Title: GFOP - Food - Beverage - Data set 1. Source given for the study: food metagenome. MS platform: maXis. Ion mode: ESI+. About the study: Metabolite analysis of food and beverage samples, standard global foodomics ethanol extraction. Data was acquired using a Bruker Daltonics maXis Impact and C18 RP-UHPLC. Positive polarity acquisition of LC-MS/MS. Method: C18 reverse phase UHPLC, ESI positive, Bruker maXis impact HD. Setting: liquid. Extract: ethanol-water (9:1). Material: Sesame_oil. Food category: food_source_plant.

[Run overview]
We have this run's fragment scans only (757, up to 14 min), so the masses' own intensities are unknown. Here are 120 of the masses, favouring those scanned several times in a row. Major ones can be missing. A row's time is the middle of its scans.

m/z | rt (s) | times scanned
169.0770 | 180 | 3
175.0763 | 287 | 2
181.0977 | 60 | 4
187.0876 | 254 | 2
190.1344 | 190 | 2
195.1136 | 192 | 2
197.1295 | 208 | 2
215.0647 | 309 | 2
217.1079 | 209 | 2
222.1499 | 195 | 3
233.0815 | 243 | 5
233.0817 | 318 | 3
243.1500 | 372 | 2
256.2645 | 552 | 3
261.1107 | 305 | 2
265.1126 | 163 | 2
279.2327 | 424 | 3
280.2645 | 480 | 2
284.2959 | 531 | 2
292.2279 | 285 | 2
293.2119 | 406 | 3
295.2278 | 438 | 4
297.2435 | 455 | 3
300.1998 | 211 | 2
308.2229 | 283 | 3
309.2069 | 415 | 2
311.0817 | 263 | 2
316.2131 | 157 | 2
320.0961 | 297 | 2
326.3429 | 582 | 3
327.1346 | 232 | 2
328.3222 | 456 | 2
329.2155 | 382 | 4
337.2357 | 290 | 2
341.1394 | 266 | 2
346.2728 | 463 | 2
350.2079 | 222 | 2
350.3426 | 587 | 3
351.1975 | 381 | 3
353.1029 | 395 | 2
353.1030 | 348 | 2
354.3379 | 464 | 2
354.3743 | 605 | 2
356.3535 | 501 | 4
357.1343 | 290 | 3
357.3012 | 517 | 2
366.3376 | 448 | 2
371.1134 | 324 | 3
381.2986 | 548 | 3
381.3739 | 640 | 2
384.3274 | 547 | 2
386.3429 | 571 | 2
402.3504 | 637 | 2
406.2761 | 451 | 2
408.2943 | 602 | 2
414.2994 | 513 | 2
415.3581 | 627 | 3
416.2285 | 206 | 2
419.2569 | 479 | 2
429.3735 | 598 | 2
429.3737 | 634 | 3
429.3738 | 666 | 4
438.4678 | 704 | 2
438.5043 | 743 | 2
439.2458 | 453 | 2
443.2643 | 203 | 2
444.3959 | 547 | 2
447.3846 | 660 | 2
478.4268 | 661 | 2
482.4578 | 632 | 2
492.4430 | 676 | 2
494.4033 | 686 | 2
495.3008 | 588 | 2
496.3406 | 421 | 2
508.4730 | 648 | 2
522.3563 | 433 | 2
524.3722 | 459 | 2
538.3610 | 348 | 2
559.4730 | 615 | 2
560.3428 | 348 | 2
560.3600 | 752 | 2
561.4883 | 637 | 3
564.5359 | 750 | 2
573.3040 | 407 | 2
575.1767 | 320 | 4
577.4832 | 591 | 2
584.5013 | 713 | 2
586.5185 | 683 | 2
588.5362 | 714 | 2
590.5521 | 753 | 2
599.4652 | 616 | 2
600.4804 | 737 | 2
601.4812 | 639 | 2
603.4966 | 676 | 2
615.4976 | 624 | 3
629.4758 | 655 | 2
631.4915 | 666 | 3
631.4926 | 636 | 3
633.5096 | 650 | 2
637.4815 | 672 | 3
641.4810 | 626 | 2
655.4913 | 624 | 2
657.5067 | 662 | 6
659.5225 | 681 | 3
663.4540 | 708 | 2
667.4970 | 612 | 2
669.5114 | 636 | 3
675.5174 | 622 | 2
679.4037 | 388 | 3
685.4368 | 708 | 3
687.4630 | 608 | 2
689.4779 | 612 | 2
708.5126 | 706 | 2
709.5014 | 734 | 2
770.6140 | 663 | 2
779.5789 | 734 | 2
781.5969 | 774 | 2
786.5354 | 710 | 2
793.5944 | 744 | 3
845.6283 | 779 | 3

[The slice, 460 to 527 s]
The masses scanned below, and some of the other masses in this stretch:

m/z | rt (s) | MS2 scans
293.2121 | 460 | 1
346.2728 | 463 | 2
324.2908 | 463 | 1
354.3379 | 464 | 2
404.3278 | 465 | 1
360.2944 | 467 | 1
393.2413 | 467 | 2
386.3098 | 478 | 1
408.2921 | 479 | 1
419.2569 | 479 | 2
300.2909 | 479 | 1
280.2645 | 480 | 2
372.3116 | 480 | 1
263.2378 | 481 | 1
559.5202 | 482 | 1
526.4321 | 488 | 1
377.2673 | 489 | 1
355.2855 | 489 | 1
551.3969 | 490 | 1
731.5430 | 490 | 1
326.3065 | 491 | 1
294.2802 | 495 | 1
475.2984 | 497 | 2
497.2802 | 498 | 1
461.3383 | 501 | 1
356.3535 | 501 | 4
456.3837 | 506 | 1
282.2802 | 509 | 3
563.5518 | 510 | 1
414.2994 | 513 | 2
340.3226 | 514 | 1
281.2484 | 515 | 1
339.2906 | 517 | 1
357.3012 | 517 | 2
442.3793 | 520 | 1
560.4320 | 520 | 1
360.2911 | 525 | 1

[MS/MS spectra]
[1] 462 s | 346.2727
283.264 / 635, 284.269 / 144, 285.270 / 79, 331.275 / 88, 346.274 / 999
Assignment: Probably NAE 18:2, C20H37NO2, as [M+Na]+. This ion alone may not settle the call. Estimated probability 0.78.
Assigned peaks:
283.264 C18H35O2+ (loss of C2H2NNa)
346.274 C20H37NNaO2+ (precursor)

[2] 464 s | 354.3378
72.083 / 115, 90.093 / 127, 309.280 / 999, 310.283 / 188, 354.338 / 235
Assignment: C22H44NO2+; most likely C22H43NO2 as [M+H]+. No structure assigned. Estimated probability 0.99. Class: Fatty Acyls.
Candidates for C22H43NO2 [M+H]+, with the chance of each:
2-(dimethylamino)ethyl (Z)-octadec-9-enoate, CCCCCCCCC=CCCCCCCCC(=O)OCCN(C)C 18%
1-(dimethylamino)ethyl (Z)-octadec-9-enoate, CCCCCCCCC=CCCCCCCCC(=O)OC(C)N(C)C 9%
not listed 73%
Assigned peaks:
90.093 C4H12NO+
309.280 C20H37O2+ (loss of C2H7N)
354.338 C22H44NO2+ (precursor)

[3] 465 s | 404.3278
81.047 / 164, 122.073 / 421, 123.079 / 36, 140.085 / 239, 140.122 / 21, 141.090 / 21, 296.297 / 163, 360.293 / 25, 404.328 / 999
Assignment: C24H42N3O2+; most likely C24H41N3O2 as [M+H]+. No structure assigned. Estimated probability 0.85.
Candidates for C24H41N3O2 [M+H]+, with the chance of each:
CCCCCCCCC=CCCCCCCCC(=O)OCc1cnc(C)nc1N (in silico) 18%
not listed 82%
Assigned peaks:
122.073 C6H8N3+
296.297 C19H38NO+
360.293 C23H38NO2+ (loss of CH4N2)
404.328 C24H42N3O2+ (precursor)

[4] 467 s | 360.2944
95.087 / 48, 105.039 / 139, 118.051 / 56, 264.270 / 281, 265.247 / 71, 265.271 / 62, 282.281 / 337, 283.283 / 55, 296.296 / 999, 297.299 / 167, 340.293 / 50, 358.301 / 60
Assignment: Ion formula probably C20H42NO2S+. This scan alone may not settle the call. Estimated probability 0.72.
Assigned peaks:
95.087 C7H11+
105.039 C4H9OS+
264.270 C18H34N+
282.281 C18H36NO+ (loss of C2H6OS)
296.296 C19H38NO+ (loss of CH4OS)

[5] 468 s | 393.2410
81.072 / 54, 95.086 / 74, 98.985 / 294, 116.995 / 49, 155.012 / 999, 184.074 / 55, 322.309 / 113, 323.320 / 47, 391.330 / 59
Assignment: The ion is C19H38O6P+. Estimated probability 0.99. Class: Glycerophospholipids.
Assigned peaks:
95.086 C7H11+
98.985 H4O4P+
155.012 C3H8O5P+

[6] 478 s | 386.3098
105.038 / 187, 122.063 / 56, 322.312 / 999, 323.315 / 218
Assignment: C22H44NO2S+; most likely C22H43NO2S as [M+H]+. No structure assigned. Estimated probability 0.82.
Candidates for C22H43NO2S [M+H]+, with the chance of each:
CCCCCCCCC=CCCCCCCCC(=O)NCCCS(C)=O (in silico) 19%
not listed 81%
Assigned peaks:
105.038 C4H9OS+
122.063 C4H12NOS+
322.312 C21H40NO+ (loss of CH4OS)

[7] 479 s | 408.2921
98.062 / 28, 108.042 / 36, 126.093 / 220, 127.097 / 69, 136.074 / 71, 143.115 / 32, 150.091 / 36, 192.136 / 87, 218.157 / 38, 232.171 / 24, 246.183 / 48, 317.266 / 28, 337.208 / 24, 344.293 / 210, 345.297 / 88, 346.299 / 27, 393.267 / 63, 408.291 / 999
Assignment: Comes out with scan 6, and the two masses fit one molecule, C22H43NO2S, as [M+H]+ there and [M+Na]+ here. The ion is then C22H43NNaO2S+.
Assigned peaks:
108.042 C4H7NNaO+
126.093 C7H12NO+
136.074 C6H11NNaO+
150.091 C7H13NNaO+
192.136 C10H19NNaO+
246.183 C14H25NNaO+
344.293 C21H39NNaO+ (loss of CH4OS)
408.291 C22H43NNaO2S+ (precursor)

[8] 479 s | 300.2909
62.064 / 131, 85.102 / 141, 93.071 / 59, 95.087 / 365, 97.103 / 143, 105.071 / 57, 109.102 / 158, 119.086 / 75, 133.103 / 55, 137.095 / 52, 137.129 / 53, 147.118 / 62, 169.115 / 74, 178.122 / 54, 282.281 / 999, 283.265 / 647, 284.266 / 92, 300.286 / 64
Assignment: The ion is C18H38NO2+. Estimated probability 1.00. Class: Organonitrogen compounds.
Assigned peaks:
85.102 C6H13+
93.071 C7H9+
97.103 C7H13+
105.071 C8H9+
109.102 C8H13+
119.086 C9H11+
133.103 C10H13+
147.118 C11H15+
282.281 C18H36NO+ (loss of H2O)
283.265 C18H35O2+ (loss of NH3)

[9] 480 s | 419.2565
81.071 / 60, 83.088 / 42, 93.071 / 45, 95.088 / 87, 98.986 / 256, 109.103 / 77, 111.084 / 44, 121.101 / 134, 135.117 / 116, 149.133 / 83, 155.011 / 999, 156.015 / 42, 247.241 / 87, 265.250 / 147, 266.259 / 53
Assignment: The ion is C21H40O6P+. Estimated probability 0.95. Class: Glycerophospholipids.
Assigned peaks:
81.071 C6H9+
93.071 C7H9+
98.986 H4O4P+
135.117 C10H15+
149.133 C11H17+
155.011 C3H8O5P+

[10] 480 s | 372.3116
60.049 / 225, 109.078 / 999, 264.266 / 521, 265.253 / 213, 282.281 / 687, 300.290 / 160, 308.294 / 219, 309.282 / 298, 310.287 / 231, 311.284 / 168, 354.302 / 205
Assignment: Ion formula probably C21H42NO4+.

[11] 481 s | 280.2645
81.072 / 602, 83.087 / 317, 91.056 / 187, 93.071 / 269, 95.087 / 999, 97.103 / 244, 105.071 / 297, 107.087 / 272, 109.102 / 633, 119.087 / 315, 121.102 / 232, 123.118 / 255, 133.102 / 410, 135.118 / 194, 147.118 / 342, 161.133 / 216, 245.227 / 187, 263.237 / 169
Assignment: Tentatively the lipid FA 18:2 amide (C18H33NO, [M+H]+). Estimated probability 0.66.
Assigned peaks:
83.087 C6H11+
91.056 C7H7+
93.071 C7H9+
95.087 C7H11+
97.103 C7H13+
105.071 C8H9+
107.087 C8H11+
109.102 C8H13+
119.087 C9H11+
121.102 C9H13+
123.118 C9H15+
133.102 C10H13+
135.118 C10H15+
147.118 C11H15+
245.227 C18H29+ (loss of H2O + NH3)

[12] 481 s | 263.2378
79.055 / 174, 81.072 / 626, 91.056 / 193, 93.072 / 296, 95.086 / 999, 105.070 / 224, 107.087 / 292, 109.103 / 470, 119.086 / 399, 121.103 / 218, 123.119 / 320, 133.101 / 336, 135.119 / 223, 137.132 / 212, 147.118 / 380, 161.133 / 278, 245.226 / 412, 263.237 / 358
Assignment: Appears at about the same time as scan 11, and the two masses fit one molecule, C18H33NO, as [M+H]+ there and [M+H-NH3]+ here. That would make the ion C18H31O+.
Assigned peaks:
79.055 C6H7+
81.072 C6H9+
95.086 C7H11+
105.070 C8H9+
107.087 C8H11+
109.103 C8H13+
119.086 C9H11+
121.103 C9H13+
123.119 C9H15+
133.101 C10H13+
147.118 C11H15+
161.133 C12H17+
263.237 C18H31O+ (precursor)

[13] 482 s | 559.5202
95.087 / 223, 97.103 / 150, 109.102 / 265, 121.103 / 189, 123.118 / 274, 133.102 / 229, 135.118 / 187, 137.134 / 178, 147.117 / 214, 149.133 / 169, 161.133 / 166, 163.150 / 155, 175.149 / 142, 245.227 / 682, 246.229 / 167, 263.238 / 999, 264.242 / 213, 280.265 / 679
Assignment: Elutes with scan 11, and together they fit one molecule, C18H33NO, as [M+H]+ there and [2M+H]+ here. That would make the ion C36H67N2O2+.
Assigned peaks:
95.087 C7H11+
109.102 C8H13+
121.103 C9H13+
123.118 C9H15+
133.102 C10H13+
135.118 C10H15+
137.134 C10H17+
149.133 C11H17+
161.133 C12H17+
175.149 C13H19+
245.227 C18H29+
263.238 C18H31O+
280.265 C18H34NO+

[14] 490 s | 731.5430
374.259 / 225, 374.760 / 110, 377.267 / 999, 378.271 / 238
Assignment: The ion is C42H76NaO8+. Estimated probability 0.99.
Assigned peaks:
377.267 C21H38NaO4+

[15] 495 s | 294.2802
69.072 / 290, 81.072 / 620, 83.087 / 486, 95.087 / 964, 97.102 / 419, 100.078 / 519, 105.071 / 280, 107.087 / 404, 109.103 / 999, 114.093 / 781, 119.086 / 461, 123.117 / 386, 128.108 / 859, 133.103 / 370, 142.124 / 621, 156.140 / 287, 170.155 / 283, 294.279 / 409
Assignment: Tentatively the lipid FA 18:2 amide of methylamine (C19H35NO, [M+H]+). Estimated probability 0.69.
Assigned peaks:
83.087 C6H11+
95.087 C7H11+
97.102 C7H13+
100.078 C5H10NO+
105.071 C8H9+
107.087 C8H11+
109.103 C8H13+
114.093 C6H12NO+
119.086 C9H11+
123.117 C9H15+
128.108 C7H14NO+
133.103 C10H13+
142.124 C8H16NO+
156.140 C9H18NO+
170.155 C10H20NO+
294.279 C19H36NO+ (precursor)

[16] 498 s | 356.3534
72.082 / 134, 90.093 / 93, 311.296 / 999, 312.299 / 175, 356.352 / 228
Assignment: The ion is C22H46NO2+. Estimated probability 1.00. Class: Fatty Acyls.
Assigned peaks:
90.093 C4H12NO+
311.296 C20H39O2+ (loss of C2H7N)
356.352 C22H46NO2+ (precursor)

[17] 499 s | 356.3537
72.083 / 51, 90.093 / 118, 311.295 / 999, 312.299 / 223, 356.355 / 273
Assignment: C22H46NO2+; most likely C22H45NO2 as [M+H]+. No structure assigned. Estimated probability 1.00. Class: Fatty Acyls.
Candidates for C22H45NO2 [M+H]+, with the chance of each:
2-(dimethylamino)ethyl octadecanoate, CCCCCCCCCCCCCCCCCC(=O)OCCN(C)C 34%
1-(dimethylamino)ethyl octadecanoate, CCCCCCCCCCCCCCCCCC(=O)OC(C)N(C)C 5%
not listed 61%
Assigned peaks:
90.093 C4H12NO+
311.295 C20H39O2+ (loss of C2H7N)
356.355 C22H46NO2+ (precursor)

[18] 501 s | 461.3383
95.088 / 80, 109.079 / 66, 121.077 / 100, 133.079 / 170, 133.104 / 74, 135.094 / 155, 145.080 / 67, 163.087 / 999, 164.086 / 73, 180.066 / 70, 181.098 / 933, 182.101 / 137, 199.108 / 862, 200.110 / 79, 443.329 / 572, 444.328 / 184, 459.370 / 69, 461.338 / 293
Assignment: Ion formula probably C25H46N2NaO4+. This scan alone may not settle the call. Estimated probability 0.51.
Assigned peaks:
121.077 C7H9N2+
180.066 C9H10NO3+
181.098 C9H13N2O2+
443.329 C25H44N2NaO3+ (loss of H2O)
461.338 C25H46N2NaO4+ (precursor)

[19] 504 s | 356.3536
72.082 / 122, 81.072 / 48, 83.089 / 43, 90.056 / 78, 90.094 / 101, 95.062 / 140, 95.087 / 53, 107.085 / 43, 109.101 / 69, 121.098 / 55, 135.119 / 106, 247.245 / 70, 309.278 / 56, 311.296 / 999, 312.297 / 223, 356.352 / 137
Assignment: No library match. Tentative formulas, best first: C22H46NO2+, score 0.69. If right, neutral C22H45NO2, [M+H]+. Under C22H46NO2+: fragments: 311.296 C20H39O2+, 135.119 C10H15+, 109.101 C8H13+, 95.087 C7H11+, 90.056 C3H8NO2+, 72.082 C4H10N+. Precursor loses C2H7N to 311.296.

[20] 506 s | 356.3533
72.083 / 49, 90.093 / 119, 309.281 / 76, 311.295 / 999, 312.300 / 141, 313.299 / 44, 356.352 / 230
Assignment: The ion is C22H46NO2+. Estimated probability 1.00. Class: Fatty Acyls.
Assigned peaks:
311.295 C20H39O2+ (loss of C2H7N)
356.352 C22H46NO2+ (precursor)

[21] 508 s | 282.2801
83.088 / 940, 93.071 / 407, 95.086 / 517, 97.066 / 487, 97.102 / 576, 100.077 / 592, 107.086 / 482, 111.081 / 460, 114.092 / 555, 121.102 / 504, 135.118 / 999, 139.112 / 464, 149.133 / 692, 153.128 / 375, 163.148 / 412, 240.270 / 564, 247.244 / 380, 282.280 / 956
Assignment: Tentatively the lipid FA 18:1 amide (C18H35NO, [M+H]+). Estimated probability 0.51.
Assigned peaks:
93.071 C7H9+
95.086 C7H11+
97.066 C6H9O+
97.102 C7H13+
100.077 C5H10NO+
107.086 C8H11+
111.081 C7H11O+
114.092 C6H12NO+
121.102 C9H13+
135.118 C10H15+
149.133 C11H17+
153.128 C10H17O+
240.270 C16H34N+ (loss of C2H2O)
247.244 C18H31+ (loss of H2O + NH3)
282.280 C18H36NO+ (precursor)

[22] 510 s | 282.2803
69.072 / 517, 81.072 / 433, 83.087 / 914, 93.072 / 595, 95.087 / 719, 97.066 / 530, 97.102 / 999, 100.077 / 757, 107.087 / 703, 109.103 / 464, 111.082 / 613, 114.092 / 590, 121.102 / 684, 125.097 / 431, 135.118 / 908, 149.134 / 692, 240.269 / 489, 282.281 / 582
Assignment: The ion is C18H36NO+. Estimated probability 1.00. Class: Fatty Acyls.
Assigned peaks:
83.087 C6H11+
93.072 C7H9+
95.087 C7H11+
97.066 C6H9O+
97.102 C7H13+
100.077 C5H10NO+
107.087 C8H11+
109.103 C8H13+
111.082 C7H11O+
114.092 C6H12NO+
121.102 C9H13+
125.097 C8H13O+
135.118 C10H15+
149.134 C11H17+
240.269 C16H34N+ (loss of C2H2O)
282.281 C18H36NO+ (precursor)

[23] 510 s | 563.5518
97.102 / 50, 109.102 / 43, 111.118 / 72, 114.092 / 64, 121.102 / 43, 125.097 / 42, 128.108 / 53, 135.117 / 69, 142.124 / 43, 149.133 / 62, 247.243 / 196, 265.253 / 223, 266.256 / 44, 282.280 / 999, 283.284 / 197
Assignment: Appears at about the same time as scan 21, and together they fit one molecule, C18H35NO, as [M+H]+ there and [2M+H]+ here. So this ion is probably C36H71N2O2+.
Assigned peaks:
97.102 C7H13+
109.102 C8H13+
111.118 C8H15+
114.092 C6H12NO+
121.102 C9H13+
125.097 C8H13O+
128.108 C7H14NO+
135.117 C10H15+
142.124 C8H16NO+
149.133 C11H17+
247.243 C18H31+
265.253 C18H33O+
282.280 C18H36NO+

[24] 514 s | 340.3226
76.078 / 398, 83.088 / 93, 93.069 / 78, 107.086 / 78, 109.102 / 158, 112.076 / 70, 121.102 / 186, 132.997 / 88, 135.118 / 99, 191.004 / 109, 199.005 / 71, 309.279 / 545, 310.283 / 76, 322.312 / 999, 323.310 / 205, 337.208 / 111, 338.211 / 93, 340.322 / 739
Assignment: C21H42NO2+; most likely C21H41NO2 as [M+H]+. No structure assigned.

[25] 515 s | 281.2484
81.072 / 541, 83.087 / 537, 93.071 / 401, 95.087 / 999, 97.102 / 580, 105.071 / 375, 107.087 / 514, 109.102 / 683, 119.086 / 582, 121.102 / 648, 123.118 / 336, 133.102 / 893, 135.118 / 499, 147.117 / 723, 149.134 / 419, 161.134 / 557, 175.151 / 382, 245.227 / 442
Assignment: The ion is C18H33O2+. Estimated probability 1.00. Class: Fatty Acyls.
Assigned peaks:
83.087 C6H11+
93.071 C7H9+
95.087 C7H11+
97.102 C7H13+
105.071 C8H9+
107.087 C8H11+
109.102 C8H13+
119.086 C9H11+
121.102 C9H13+
123.118 C9H15+
133.102 C10H13+
135.118 C10H15+
147.117 C11H15+
149.134 C11H17+
245.227 C18H29+ (loss of 2 H2O)

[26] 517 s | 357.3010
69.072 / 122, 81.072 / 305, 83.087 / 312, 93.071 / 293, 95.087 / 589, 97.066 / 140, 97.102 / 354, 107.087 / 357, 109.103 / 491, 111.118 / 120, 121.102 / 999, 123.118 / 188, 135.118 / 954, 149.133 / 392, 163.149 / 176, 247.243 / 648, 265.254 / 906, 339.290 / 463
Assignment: C21H40O4, seen as [M+H]+: MG 18:1. The chain is known only by its carbons and double bonds. Class: monoacylglycerol.
Assigned peaks:
93.071 C7H9+
95.087 C7H11+
97.066 C6H9O+
97.102 C7H13+
107.087 C8H11+
109.103 C8H13+
111.118 C8H15+
121.102 C9H13+
123.118 C9H15+
135.118 C10H15+
149.133 C11H17+
163.149 C12H19+
247.243 C18H31+
265.254 C18H33O+ (loss of C3H8O3)
339.290 C21H39O3+ (loss of H2O)

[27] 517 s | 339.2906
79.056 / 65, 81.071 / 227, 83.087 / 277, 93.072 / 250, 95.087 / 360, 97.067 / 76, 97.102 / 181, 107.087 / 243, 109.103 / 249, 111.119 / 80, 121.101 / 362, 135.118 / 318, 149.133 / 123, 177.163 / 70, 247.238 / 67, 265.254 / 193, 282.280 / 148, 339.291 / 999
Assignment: Appears at about the same time as scan 26, and together they fit one molecule, C21H40O4, as [M+H]+ there and [M+H-H2O]+ here. That would make the ion C21H39O3+.
Assigned peaks:
79.056 C6H7+
81.071 C6H9+
83.087 C6H11+
95.087 C7H11+
97.102 C7H13+
107.087 C8H11+
121.101 C9H13+
135.118 C10H15+
149.133 C11H17+
265.254 C18H33O+ (loss of C3H6O2)
339.291 C21H39O3+ (precursor)

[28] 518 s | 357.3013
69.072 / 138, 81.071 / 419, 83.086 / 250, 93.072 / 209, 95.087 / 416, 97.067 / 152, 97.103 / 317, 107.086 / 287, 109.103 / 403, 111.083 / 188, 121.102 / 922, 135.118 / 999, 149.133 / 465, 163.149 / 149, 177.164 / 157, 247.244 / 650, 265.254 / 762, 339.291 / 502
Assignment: Lipid MG 18:1 (C21H40O4, [M+H]+), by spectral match. Belongs to monoacylglycerol.
Assigned peaks:
81.071 C6H9+
83.086 C6H11+
95.087 C7H11+
107.086 C8H11+
109.103 C8H13+
121.102 C9H13+
135.118 C10H15+
149.133 C11H17+
163.149 C12H19+
177.164 C13H21+
247.244 C18H31+
265.254 C18H33O+ (loss of C3H8O3)
339.291 C21H39O3+ (loss of H2O)

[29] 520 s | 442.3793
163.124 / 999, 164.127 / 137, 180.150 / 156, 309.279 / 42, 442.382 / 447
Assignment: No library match. Tentative formulas, best first: C28H48N3O+, score 0.15.

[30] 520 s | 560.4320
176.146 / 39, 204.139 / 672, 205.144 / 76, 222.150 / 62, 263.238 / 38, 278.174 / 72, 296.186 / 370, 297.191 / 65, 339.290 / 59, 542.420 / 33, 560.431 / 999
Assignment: C34H58NO5+; most likely C34H57NO5 as [M+H]+. No structure assigned. Estimated probability 0.70.
Assigned peaks:
204.139 C13H18NO+
222.150 C13H20NO2+
263.238 C18H31O+
296.186 C16H26NO4+
339.290 C21H39O3+
560.431 C34H58NO5+ (precursor)

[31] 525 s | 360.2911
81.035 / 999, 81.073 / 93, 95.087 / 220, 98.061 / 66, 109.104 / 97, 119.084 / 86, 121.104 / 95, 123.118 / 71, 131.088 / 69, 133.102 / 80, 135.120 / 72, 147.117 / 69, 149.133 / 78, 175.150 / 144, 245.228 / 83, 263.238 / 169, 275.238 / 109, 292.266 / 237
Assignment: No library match. No confident formula. Small ions: 149.133 C11H17+, 133.102 C10H13+, 123.118 C9H15+.

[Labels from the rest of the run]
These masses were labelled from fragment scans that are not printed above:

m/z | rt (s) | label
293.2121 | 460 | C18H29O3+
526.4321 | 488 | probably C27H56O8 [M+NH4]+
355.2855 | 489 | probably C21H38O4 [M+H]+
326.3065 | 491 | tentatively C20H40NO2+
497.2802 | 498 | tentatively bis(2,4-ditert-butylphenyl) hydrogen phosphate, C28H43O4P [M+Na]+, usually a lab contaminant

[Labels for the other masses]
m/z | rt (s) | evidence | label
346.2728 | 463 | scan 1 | likely NAE 18:2, C20H37NO2 [M+Na]+
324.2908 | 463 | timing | probably [M+H]+ of the molecule that gives 346.2728 (likely NAE 18:2)
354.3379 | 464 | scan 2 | probably C22H43NO2 [M+H]+
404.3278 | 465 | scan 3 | probably C24H41N3O2 [M+H]+
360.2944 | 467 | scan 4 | tentatively C20H42NO2S+
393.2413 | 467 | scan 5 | C19H38O6P+
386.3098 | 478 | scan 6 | probably C22H43NO2S [M+H]+
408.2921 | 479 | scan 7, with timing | probably [M+Na]+ of the molecule that gives 386.3098 (C22H43NO2S)
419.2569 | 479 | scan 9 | C21H40O6P+
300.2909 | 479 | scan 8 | C18H38NO2+
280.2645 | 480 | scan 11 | tentatively FA 18:2 amide, C18H33NO [M+H]+
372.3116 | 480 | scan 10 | tentatively C21H42NO4+
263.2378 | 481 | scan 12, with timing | probably [M+H-NH3]+ of the molecule that gives 280.2645 (tentatively FA 18:2 amide)
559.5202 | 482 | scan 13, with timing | probably [2M+H]+ of the molecule that gives 280.2645 (tentatively FA 18:2 amide)
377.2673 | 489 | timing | probably [M+Na]+ of the molecule that gives 355.2855 (C21H38O4)
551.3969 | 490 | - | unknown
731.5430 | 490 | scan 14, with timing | probably [2M+Na]+ of the molecule that gives 355.2855 (C21H38O4)
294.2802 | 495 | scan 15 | tentatively FA 18:2 amide of methylamine, C19H35NO [M+H]+
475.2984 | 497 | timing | probably [M+H]+ of the molecule that gives 497.2802 (C28H43O4P), usually a lab contaminant
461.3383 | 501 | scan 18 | tentatively C25H46N2NaO4+
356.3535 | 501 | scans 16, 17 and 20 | probably C22H45NO2 [M+H]+
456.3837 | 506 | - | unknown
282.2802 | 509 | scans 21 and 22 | tentatively FA 18:1 amide, C18H35NO [M+H]+, usually a lab contaminant
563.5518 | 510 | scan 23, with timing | probably [2M+H]+ of the molecule that gives 282.2802 (tentatively FA 18:1 amide), usually a lab contaminant
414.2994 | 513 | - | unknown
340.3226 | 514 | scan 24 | probably C21H41NO2 [M+H]+
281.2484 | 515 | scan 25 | C18H33O2+
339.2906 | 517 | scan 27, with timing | probably [M+H-H2O]+ of the molecule that gives 357.3012 (putatively MG 18:1)
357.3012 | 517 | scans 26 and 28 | putatively MG 18:1, C21H40O4 [M+H]+
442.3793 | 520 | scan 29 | unknown
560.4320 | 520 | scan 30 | probably C34H57NO5 [M+H]+
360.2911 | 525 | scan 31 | unknown

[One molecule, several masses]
- At 463 s, 2 masses probably come from one molecule, likely NAE 18:2 (C20H37NO2): 346.2728 [M+Na]+ and 324.2908 [M+H]+.
- At 478 s, 2 masses probably come from one molecule, C22H43NO2S: 386.3098 [M+H]+ and 408.2921 [M+Na]+.
- At 480 s, 3 masses probably come from one molecule, tentatively FA 18:2 amide (C18H33NO): 280.2645 [M+H]+, 559.5202 [2M+H]+ and 263.2378 [M+H-NH3]+.
- At 489 s, 3 masses probably come from one molecule, C21H38O4: 355.2855 [M+H]+, 377.2673 [M+Na]+ and 731.5430 [2M+Na]+.
- At 498 s, 2 masses probably come from one molecule, tentatively bis(2,4-ditert-butylphenyl) hydrogen phosphate (C28H43O4P), usually a lab contaminant: 497.2802 [M+Na]+ and 475.2984 [M+H]+.
- At 509 s, 2 masses probably come from one molecule, tentatively FA 18:1 amide (C18H35NO), usually a lab contaminant: 282.2802 [M+H]+ and 563.5518 [2M+H]+.
- At 517 s, 2 masses probably come from one molecule, putatively MG 18:1 (C21H40O4): 357.3012 [M+H]+ and 339.2906 [M+H-H2O]+.